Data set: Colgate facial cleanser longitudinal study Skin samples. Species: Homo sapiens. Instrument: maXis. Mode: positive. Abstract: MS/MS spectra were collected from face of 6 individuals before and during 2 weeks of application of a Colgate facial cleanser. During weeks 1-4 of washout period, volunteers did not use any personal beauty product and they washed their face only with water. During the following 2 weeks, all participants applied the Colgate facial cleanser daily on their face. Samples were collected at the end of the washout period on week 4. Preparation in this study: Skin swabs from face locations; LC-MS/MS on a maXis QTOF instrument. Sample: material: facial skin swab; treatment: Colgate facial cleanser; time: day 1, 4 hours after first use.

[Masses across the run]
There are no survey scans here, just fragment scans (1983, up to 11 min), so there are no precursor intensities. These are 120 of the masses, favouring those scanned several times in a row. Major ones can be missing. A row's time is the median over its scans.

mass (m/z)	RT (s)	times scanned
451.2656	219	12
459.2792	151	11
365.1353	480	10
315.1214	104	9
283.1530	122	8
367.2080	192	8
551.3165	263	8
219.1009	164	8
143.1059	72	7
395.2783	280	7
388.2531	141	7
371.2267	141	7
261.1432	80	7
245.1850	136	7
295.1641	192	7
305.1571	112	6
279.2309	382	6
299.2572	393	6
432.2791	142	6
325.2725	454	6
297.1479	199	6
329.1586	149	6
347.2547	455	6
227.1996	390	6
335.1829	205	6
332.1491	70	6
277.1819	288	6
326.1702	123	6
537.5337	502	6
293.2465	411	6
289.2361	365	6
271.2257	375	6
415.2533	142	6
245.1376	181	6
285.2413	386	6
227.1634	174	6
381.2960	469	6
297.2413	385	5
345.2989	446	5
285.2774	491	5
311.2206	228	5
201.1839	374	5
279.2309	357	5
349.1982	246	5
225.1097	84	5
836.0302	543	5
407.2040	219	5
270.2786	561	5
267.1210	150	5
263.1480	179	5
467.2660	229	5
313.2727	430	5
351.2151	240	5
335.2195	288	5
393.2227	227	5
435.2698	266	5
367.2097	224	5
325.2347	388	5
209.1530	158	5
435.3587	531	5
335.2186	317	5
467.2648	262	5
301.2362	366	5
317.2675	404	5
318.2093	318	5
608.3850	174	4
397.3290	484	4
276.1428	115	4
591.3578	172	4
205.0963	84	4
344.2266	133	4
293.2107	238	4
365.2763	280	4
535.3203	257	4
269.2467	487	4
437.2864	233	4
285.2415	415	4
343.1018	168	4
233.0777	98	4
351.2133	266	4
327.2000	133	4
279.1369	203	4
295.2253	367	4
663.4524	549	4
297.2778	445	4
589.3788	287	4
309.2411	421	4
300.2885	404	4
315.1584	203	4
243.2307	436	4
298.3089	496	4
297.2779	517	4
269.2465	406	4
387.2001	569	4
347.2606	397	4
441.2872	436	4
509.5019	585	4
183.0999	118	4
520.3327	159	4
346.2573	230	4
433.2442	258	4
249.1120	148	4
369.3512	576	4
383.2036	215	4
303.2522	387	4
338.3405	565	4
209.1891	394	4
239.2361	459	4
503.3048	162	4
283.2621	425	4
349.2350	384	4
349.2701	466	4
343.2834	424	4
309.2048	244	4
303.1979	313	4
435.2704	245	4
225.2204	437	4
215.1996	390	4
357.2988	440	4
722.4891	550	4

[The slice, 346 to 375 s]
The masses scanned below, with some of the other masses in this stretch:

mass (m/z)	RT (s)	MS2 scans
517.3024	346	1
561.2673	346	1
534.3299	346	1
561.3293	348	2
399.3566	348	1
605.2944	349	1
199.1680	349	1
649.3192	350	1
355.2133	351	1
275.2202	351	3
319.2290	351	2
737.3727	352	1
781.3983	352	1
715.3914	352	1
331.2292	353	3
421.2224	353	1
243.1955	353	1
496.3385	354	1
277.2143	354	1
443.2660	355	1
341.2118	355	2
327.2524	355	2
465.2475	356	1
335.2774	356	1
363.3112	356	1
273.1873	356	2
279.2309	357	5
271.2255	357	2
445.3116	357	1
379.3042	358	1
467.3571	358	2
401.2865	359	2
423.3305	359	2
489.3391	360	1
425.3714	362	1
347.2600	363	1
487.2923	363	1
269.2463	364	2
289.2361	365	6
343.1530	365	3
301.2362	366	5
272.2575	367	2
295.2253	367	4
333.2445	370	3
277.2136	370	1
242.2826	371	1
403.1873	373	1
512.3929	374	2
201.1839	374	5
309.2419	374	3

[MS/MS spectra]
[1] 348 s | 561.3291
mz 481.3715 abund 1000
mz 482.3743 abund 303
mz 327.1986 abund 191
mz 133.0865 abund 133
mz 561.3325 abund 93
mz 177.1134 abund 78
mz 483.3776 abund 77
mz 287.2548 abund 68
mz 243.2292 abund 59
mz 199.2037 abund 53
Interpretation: Best ion formula, uncertain: C25H53O11S+. This ion alone may not settle the call.
Peaks:
- 133.0865 C6H13O3+
- 199.2037 C13H27O+
- 327.1986 C14H31O8+
- 481.3715 C25H53O8+ loss of SO3

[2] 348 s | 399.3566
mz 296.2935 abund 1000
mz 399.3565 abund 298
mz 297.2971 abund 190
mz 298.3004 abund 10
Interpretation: [M+H]+ of C23H46N2O3; probably pendecamaine, CCCCCCCCCCCCCCCC(=O)NCCC[N+](C)(C)CC(=O)[O-] or a near isomer. Likely class: Carboxylic acids and derivatives.
Peaks:
- 296.2935 C19H38NO+
- 399.3565 C23H47N2O3+ precursor

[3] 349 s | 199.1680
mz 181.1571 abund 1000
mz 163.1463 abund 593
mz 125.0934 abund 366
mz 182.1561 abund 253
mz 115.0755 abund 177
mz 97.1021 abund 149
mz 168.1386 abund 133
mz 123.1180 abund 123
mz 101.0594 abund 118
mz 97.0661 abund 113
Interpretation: Tentatively gamma-Dodecalactone, CCCCCCCCC1CCC(=O)O1 or a related isomer (C12H22O2, [M+H]+).

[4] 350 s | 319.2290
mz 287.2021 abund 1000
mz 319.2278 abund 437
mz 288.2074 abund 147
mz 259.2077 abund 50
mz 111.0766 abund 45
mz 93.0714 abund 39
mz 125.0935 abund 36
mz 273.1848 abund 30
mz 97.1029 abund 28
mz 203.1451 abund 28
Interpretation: Best ion formula, uncertain: C20H31O3+. A better scan would help confirm this.
Peaks:
- 287.2021 C19H27O2+ loss of CH4O
Chance of each structure for C20H30O3 [M+H]+:
- ethyl 8-(4-tert-butylphenyl)-8-oxooctanoate, CCOC(=O)CCCCCCC(=O)c1ccc(C(C)(C)C)cc1: 0.09
- ethyl 7-oxo-7-(4-pentylphenyl)heptanoate, CCCCCc1ccc(C(=O)CCCCCC(=O)OCC)cc1: 0.05
- something else: 0.86

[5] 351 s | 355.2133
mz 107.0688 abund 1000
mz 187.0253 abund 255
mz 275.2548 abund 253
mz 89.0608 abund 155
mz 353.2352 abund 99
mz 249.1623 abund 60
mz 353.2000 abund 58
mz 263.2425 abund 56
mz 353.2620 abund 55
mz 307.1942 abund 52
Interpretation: Best ion formula, uncertain: C16H35O6S+. A better scan would help confirm this.
Peaks:
- 89.0608 C4H9O2+
- 107.0688 C4H11O3+
- 187.0253 C4H11O6S+
- 307.1942 C15H31O4S+ loss of CH4O2
Chance of each structure for C16H34O6S [M+H]+:
- 2-(2-dodecoxyethoxy)ethyl hydrogen sulfate, CCCCCCCCCCCCOCCOCCOS(=O)(=O)O: 0.24
- dodecyl 2-(2-hydroxyethoxy)ethyl sulfate, CCCCCCCCCCCCOS(=O)(=O)OCCOCCO: 0.09
- something else: 0.67

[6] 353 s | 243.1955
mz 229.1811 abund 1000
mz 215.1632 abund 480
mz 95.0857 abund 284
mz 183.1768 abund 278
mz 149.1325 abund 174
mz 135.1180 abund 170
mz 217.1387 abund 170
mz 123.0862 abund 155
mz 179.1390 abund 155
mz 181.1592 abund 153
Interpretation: Best ion formula, uncertain: C14H27O3+.
Peaks:
- 95.0857 C7H11+
- 149.1325 C11H17+
- 181.1592 C12H21O+ loss of C2H6O2
- 215.1632 C12H23O3+ loss of C2H4
- 229.1811 C13H25O3+ loss of CH2
Chance of each structure for C14H26O3 [M+H]+:
- ethyl 3-oxododecanoate, CCCCCCCCCC(=O)CC(=O)OCC: 0.12
- Ethyl 12-oxododecanoate, CCOC(=O)CCCCCCCCCCC=O: 0.04
- something else: 0.84

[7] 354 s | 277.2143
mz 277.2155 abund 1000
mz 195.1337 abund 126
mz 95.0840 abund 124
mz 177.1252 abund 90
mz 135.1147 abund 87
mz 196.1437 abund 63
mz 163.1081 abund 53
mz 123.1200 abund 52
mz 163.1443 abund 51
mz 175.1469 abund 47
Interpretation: Best ion formula, uncertain: C18H29O2+.

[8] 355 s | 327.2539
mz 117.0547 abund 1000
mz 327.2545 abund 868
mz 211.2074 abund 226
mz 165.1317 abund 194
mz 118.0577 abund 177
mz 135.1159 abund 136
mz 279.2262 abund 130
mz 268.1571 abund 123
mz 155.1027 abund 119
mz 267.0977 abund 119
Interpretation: Best ion formula, uncertain: C19H35O4+. A better scan would help confirm this.

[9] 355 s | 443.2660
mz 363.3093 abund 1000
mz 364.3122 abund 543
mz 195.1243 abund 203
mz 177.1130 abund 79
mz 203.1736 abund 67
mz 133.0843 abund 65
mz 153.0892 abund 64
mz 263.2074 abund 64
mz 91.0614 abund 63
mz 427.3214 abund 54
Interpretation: C20H43O8S+; most likely C20H42O8S as [M+H]+. No structure assigned.
Peaks:
- 177.1130 C8H17O4+
- 363.3093 C20H43O5+ loss of SO3
Chance of each structure for C20H42O8S [M+H]+:
- CCCCCCCCCCCCOCCOCCOCCOCCOS(=O)(=O)O: 0.38
- CCCCCCCCCCOCCOCCOCCOCCCCOS(=O)(=O)O: 0.07
- something else: 0.55

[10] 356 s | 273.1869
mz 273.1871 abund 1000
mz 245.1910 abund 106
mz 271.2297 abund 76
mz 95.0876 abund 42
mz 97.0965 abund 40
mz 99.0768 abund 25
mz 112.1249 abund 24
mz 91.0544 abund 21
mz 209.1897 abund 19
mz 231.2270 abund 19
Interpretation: Neutral losses: CO to 245.1910. Small ions: 91.0544 C7H7+. Often a marker: 91.0544 (benzyl or tropylium); isomers are possible. No formula scored well. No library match.

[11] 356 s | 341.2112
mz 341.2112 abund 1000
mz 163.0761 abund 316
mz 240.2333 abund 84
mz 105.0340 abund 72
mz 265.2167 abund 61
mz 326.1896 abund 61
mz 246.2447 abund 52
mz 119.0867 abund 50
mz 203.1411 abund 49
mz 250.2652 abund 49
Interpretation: Best ion formula, uncertain: C22H29O3+.

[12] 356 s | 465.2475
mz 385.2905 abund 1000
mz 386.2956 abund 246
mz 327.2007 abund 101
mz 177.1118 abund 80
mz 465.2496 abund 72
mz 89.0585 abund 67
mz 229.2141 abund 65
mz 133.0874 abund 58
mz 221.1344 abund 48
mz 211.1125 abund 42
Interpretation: Comes out with scan 9, and together they fit one molecule, C20H42O8S, as [M+H]+ there and [M+Na]+ here. Tentatively CCCCCCCCCCCCOCCOCCOCCOCCOS(=O)(=O)O or a related isomer (C20H42O8S, [M+Na]+). A better scan would help confirm this.
Peaks:
- 89.0585 C4H9O2+
- 177.1118 C8H17O4+
- 229.2141 C14H29O2+
- 385.2905 C20H42NaO5+ loss of SO3
- 465.2496 C20H42NaO8S+ precursor

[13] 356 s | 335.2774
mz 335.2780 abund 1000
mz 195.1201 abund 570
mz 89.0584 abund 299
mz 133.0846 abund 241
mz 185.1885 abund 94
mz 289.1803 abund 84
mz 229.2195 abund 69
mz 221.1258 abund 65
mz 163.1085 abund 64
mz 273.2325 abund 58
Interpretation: Composition C18H39O5+; not identified further. A better scan would help confirm this.

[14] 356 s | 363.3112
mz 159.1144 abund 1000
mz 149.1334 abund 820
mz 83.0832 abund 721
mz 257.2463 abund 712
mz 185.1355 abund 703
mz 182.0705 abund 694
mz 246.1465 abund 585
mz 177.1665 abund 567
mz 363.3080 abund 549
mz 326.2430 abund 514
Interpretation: Composition C20H43O5+; not identified further. A better scan would help confirm this. Some main peaks are unassigned, so the spectrum may be mixed.

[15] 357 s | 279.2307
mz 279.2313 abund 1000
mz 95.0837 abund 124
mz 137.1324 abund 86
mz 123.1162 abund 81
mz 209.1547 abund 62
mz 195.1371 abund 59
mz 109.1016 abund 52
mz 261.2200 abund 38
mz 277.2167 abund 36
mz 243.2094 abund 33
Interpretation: Composition C18H31O2+; not identified further. Likely class: Fatty Acyls.
Peaks:
- 109.1016 C8H13+
- 123.1162 C9H15+
- 137.1324 C10H17+
- 195.1371 C12H19O2+ loss of C6H12
- 209.1547 C13H21O2+ loss of C5H10
- 243.2094 C18H27+ loss of 2 H2O
- 261.2200 C18H29O+ loss of H2O
- 279.2313 C18H31O2+ precursor

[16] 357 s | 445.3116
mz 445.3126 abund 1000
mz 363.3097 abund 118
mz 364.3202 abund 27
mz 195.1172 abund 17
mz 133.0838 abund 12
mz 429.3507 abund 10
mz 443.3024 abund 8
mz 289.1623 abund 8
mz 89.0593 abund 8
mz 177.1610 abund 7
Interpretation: C22H46NaO7+; most likely C22H46O7 as [M+Na]+. No structure assigned. This ion alone may not settle the call.
Peaks:
- 89.0593 C4H9O2+
- 289.1623 C12H26NaO6+
- 363.3097 C20H43O5+ loss of C2H3NaO2
- 445.3126 C22H46NaO7+ precursor

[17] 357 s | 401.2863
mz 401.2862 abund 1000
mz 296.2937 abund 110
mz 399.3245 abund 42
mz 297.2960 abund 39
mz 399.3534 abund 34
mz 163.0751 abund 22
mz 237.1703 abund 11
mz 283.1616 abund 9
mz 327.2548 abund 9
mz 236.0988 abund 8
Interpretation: Best ion formula, uncertain: C20H42NaO6+. This ion alone may not settle the call.

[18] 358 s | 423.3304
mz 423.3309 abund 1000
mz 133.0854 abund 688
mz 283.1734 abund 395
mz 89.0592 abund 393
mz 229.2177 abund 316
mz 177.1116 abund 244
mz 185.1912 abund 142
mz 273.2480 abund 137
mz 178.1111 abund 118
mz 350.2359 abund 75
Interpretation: Comes out with scan 16, and the two masses fit one molecule, C22H46O7, as [M+Na]+ there and [M+H]+ here. The ion is then C22H47O7+.
Peaks:
- 89.0592 C4H9O2+
- 133.0854 C6H13O3+
- 177.1116 C8H17O4+
- 185.1912 C12H25O+
- 229.2177 C14H29O2+
- 283.1734 C12H27O7+
- 423.3309 C22H47O7+ precursor

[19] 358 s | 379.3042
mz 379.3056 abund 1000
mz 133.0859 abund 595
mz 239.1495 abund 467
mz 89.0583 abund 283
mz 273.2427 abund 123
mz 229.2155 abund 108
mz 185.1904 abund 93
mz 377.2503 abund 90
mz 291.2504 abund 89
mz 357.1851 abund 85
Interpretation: Best ion formula, uncertain: C20H43O6+.
Peaks:
- 89.0583 C4H9O2+
- 133.0859 C6H13O3+
- 185.1904 C12H25O+
- 229.2155 C14H29O2+
- 239.1495 C10H23O6+
- 273.2427 C16H33O3+
- 291.2504 C16H35O4+ loss of C4H8O2
- 379.3056 C20H43O6+ precursor
Chance of each structure for C20H42O6 [M+H]+:
- 2-[2-[2-[2-(2-decoxyethoxy)ethoxy]ethoxy]ethoxy]ethanol, CCCCCCCCCCOCCOCCOCCOCCOCCO: 0.29
- CC(C)CCCCCCCOCCOCCOCCOCCOCCO: 0.11
- something else: 0.60

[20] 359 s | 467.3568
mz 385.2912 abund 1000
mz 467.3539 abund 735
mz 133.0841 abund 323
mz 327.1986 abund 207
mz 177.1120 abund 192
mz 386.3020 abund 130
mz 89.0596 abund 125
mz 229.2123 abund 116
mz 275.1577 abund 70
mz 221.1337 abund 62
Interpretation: C24H51O8+; most likely C24H50O8 as [M+H]+. No structure assigned. Likely class: Organooxygen compounds.
Peaks:
- 89.0596 C4H9O2+
- 177.1120 C8H17O4+
- 327.1986 C14H31O8+
- 385.2912 C22H41O5+
- 467.3539 C24H51O8+ precursor
Chance of each structure for C24H50O8 [M+H]+:
- CCCCCCCCCCOCCOCCOCCOCCOCCOCCOCCO: 0.48
- CC(C)CCCCCCCOCCOCCOCCOCCOCCOCCOCCO: 0.05
- something else: 0.47

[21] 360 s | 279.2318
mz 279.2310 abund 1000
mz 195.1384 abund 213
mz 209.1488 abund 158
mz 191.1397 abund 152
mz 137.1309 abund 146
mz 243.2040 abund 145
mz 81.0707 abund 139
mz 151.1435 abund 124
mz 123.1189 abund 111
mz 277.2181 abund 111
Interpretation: Composition C18H31O2+; not identified further.

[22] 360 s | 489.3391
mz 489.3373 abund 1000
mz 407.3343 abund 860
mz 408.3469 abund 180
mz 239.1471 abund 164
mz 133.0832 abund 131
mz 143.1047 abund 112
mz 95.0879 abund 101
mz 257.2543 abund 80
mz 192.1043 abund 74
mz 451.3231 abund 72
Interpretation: Comes out with scan 20, and together they fit one molecule, C24H50O8, as [M+H]+ there and [M+Na]+ here. That would make the ion C24H50NaO8+.
Peaks:
- 239.1471 C10H23O6+
- 407.3343 C22H47O6+ loss of C2H3NaO2
- 451.3231 C23H47O8+ loss of CH3Na
- 489.3373 C24H50NaO8+ precursor

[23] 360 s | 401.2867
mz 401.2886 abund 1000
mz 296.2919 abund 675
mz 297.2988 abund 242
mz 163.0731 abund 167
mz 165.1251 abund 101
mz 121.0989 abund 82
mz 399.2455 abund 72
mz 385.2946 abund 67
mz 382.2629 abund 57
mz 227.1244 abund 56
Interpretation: Best ion formula, uncertain: C20H42NaO6+. This ion alone may not settle the call.

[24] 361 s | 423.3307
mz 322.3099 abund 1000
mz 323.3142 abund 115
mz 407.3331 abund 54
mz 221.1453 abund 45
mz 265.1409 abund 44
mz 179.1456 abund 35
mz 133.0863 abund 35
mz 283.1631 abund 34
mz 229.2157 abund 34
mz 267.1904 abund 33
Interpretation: Elutes with scan 16, and the two masses fit one molecule, C22H46O7, as [M+Na]+ there and [M+H]+ here. So this ion is probably C22H47O7+.

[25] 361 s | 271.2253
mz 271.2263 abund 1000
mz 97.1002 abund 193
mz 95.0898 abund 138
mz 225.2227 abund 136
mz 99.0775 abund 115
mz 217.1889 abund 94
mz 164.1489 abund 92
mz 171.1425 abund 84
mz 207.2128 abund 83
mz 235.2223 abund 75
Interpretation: Best ion formula, uncertain: C16H31O3+.

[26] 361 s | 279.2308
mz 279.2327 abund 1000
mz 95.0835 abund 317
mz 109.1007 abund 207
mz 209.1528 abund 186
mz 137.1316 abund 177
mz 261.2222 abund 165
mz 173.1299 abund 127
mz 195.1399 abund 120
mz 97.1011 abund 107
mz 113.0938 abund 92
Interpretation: Composition C18H31O2+; not identified further.

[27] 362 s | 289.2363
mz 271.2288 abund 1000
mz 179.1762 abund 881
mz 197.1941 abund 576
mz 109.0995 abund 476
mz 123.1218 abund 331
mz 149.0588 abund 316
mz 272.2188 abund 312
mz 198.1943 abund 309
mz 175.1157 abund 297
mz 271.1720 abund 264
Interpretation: Composition C16H33O4+; not identified further. Some main peaks are unassigned, so the spectrum may be mixed.

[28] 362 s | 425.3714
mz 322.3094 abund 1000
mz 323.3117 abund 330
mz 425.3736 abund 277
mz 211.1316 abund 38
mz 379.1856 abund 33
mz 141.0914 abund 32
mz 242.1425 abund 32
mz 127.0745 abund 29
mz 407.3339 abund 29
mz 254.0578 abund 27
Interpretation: Tentatively CCCCCCCCC=CCCCCCCCC(=O)NCCC[N+](C)(C)CC(=O)[O-] or a related isomer (C25H48N2O3, [M+H]+).
Peaks:
- 322.3094 C21H40NO+
- 425.3736 C25H49N2O3+ precursor

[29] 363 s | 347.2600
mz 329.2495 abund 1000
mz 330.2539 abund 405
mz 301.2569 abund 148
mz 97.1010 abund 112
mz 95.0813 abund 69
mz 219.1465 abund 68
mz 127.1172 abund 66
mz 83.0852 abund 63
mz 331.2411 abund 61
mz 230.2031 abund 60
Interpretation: Best ion formula, uncertain: C19H39O3S+. A better scan would help confirm this.
Peaks:
- 83.0852 C6H11+
- 97.1010 C7H13+
- 301.2569 C18H37OS+ loss of CH2O2
- 329.2495 C19H37O2S+ loss of H2O

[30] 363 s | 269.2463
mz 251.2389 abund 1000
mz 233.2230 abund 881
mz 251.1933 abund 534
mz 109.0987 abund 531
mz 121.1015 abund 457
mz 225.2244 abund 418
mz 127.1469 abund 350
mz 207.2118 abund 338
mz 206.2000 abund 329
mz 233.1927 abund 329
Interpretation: Composition C17H33O2+; not identified further. Some main peaks are unassigned, so the spectrum may be mixed.

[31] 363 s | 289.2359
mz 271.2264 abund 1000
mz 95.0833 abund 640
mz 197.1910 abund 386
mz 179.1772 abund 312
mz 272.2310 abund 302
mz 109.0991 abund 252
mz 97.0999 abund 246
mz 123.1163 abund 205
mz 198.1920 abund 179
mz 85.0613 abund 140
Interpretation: Composition C16H33O4+; not identified further. A better scan would help confirm this.

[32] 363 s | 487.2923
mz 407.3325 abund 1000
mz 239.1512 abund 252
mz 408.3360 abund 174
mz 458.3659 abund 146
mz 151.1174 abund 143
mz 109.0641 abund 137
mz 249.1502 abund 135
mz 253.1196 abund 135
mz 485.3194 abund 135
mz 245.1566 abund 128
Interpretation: Composition C22H47O9S+; not identified further. A better scan would help confirm this. Some main peaks are unassigned, so the spectrum may be mixed.

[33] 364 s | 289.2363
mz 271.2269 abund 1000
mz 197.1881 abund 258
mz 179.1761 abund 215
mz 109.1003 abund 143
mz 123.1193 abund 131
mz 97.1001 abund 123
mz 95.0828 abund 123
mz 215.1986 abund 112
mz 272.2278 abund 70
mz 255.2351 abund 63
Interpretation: Tentatively the lipid MG 13:0 (C16H32O4, [M+H]+).
Peaks:
- 97.1001 C7H13+
- 109.1003 C8H13+
- 197.1881 C13H25O+ loss of C3H8O3
- 215.1986 C13H27O2+ loss of C3H6O2
- 271.2269 C16H31O3+ loss of H2O

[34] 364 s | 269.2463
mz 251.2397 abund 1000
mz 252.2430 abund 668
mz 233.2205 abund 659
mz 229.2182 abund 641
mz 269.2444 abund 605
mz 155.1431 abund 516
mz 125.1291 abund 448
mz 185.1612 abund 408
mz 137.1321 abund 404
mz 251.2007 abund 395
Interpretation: Small ions: 137.1321 C10H17+. No formula scored well. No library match.

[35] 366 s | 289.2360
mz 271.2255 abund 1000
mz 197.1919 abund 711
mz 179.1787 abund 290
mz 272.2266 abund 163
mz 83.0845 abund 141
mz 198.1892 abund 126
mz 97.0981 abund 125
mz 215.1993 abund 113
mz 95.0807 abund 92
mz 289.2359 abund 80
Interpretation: Probably MG 13:0, C16H32O4, as [M+H]+.
Peaks:
- 83.0845 C6H11+
- 179.1787 C13H23+
- 215.1993 C13H27O2+ loss of C3H6O2
- 271.2255 C16H31O3+ loss of H2O
- 289.2359 C16H33O4+ precursor

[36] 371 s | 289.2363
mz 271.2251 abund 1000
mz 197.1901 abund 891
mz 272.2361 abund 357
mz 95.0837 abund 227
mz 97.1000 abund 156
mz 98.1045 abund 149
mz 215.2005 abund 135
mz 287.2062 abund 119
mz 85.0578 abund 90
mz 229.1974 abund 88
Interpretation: C16H33O4+; most likely C16H32O4 as [M+H]+. No structure assigned. A better scan would help confirm this.
Peaks:
- 97.1000 C7H13+
- 197.1901 C13H25O+ loss of C3H8O3
- 215.2005 C13H27O2+ loss of C3H6O2
- 271.2251 C16H31O3+ loss of H2O

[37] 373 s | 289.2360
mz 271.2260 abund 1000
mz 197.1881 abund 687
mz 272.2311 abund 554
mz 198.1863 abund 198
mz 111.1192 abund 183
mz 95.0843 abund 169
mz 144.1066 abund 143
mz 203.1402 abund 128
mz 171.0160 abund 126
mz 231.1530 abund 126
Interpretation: Tentatively the lipid MG 13:0 (C16H32O4, [M+H]+).
Peaks:
- 95.0843 C7H11+
- 197.1881 C13H25O+ loss of C3H8O3
- 271.2260 C16H31O3+ loss of H2O

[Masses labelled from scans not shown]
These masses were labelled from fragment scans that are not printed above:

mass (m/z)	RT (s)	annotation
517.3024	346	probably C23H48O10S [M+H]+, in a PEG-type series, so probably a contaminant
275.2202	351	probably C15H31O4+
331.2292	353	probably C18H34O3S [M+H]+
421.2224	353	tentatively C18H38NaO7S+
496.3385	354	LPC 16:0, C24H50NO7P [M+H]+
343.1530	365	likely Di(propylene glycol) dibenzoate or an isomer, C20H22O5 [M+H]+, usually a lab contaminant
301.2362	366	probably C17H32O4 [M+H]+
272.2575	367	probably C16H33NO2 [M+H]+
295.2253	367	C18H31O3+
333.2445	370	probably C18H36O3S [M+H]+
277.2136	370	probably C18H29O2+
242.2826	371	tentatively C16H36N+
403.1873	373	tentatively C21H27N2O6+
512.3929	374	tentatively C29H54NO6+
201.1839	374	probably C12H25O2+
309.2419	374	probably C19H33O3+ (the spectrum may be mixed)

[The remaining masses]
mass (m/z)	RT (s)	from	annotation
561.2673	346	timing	probably [M+2Na-H]+ of the molecule that gives 517.3024 (C23H48O10S), in a PEG-type series, so probably a contaminant
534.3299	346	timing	probably [M+NH4]+ of the molecule that gives 517.3024 (C23H48O10S), in a PEG-type series, so probably a contaminant
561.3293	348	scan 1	tentatively C25H53O11S+, in a PEG-type series, so probably a contaminant
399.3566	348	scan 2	likely pendecamaine or an isomer, C23H46N2O3 [M+H]+, usually a lab contaminant
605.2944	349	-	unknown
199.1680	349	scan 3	tentatively gamma-Dodecalactone or an isomer, C12H22O2 [M+H]+
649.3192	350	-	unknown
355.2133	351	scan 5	tentatively C16H35O6S+
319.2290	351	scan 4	tentatively C20H31O3+
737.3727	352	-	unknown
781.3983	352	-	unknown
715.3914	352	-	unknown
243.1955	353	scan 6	tentatively C14H27O3+
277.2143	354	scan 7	tentatively C18H29O2+
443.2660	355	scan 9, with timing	probably [M+H]+ of the molecule that gives 465.2475 (tentatively CCCCCCCCCCCCOCCOCCOCCOCCOS(=O)(=O)O or an isomer), usually a lab contaminant
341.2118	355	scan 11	tentatively C22H29O3+
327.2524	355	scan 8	tentatively C19H35O4+
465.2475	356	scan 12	tentatively CCCCCCCCCCCCOCCOCCOCCOCCOS(=O)(=O)O or an isomer, C20H42O8S [M+Na]+, usually a lab contaminant
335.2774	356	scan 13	probably C18H39O5+
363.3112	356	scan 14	probably C20H43O5+ (the spectrum may be mixed)
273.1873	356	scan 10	unknown
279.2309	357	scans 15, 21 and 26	C18H31O2+
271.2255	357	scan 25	tentatively C16H31O3+
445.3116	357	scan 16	probably C22H46O7 [M+Na]+
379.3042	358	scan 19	tentatively C20H43O6+
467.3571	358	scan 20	probably C24H50O8 [M+H]+
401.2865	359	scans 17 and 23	tentatively C20H42NaO6+
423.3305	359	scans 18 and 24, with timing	probably [M+H]+ of the molecule that gives 445.3116 (C22H46O7)
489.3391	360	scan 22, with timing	probably [M+Na]+ of the molecule that gives 467.3571 (C24H50O8)
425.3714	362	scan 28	tentatively CCCCCCCCC=CCCCCCCCC(=O)NCCC[N+](C)(C)CC(=O)[O-] or an isomer, C25H48N2O3 [M+H]+, usually a lab contaminant
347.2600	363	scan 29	tentatively C19H39O3S+
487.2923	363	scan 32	probably C22H47O9S+ (the spectrum may be mixed)
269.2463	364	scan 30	probably C17H33O2+ (the spectrum may be mixed)
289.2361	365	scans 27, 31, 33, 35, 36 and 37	likely MG 13:0, C16H32O4 [M+H]+, often an added standard

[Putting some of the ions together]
- At 346 s, 3 masses probably come from one molecule, C23H48O10S, in a PEG-type series, so probably a contaminant: 517.3024 [M+H]+, 534.3299 [M+NH4]+ and 561.2673 [M+2Na-H]+.
- At 356 s, 2 masses probably come from one molecule, tentatively CCCCCCCCCCCCOCCOCCOCCOCCOS(=O)(=O)O or an isomer (C20H42O8S), usually a lab contaminant: 465.2475 [M+Na]+ and 443.2660 [M+H]+.
- At 357 s, 2 masses probably come from one molecule, C22H46O7: 445.3116 [M+Na]+ and 423.3305 [M+H]+.
- At 358 s, 2 masses probably come from one molecule, C24H50O8: 467.3571 [M+H]+ and 489.3391 [M+Na]+.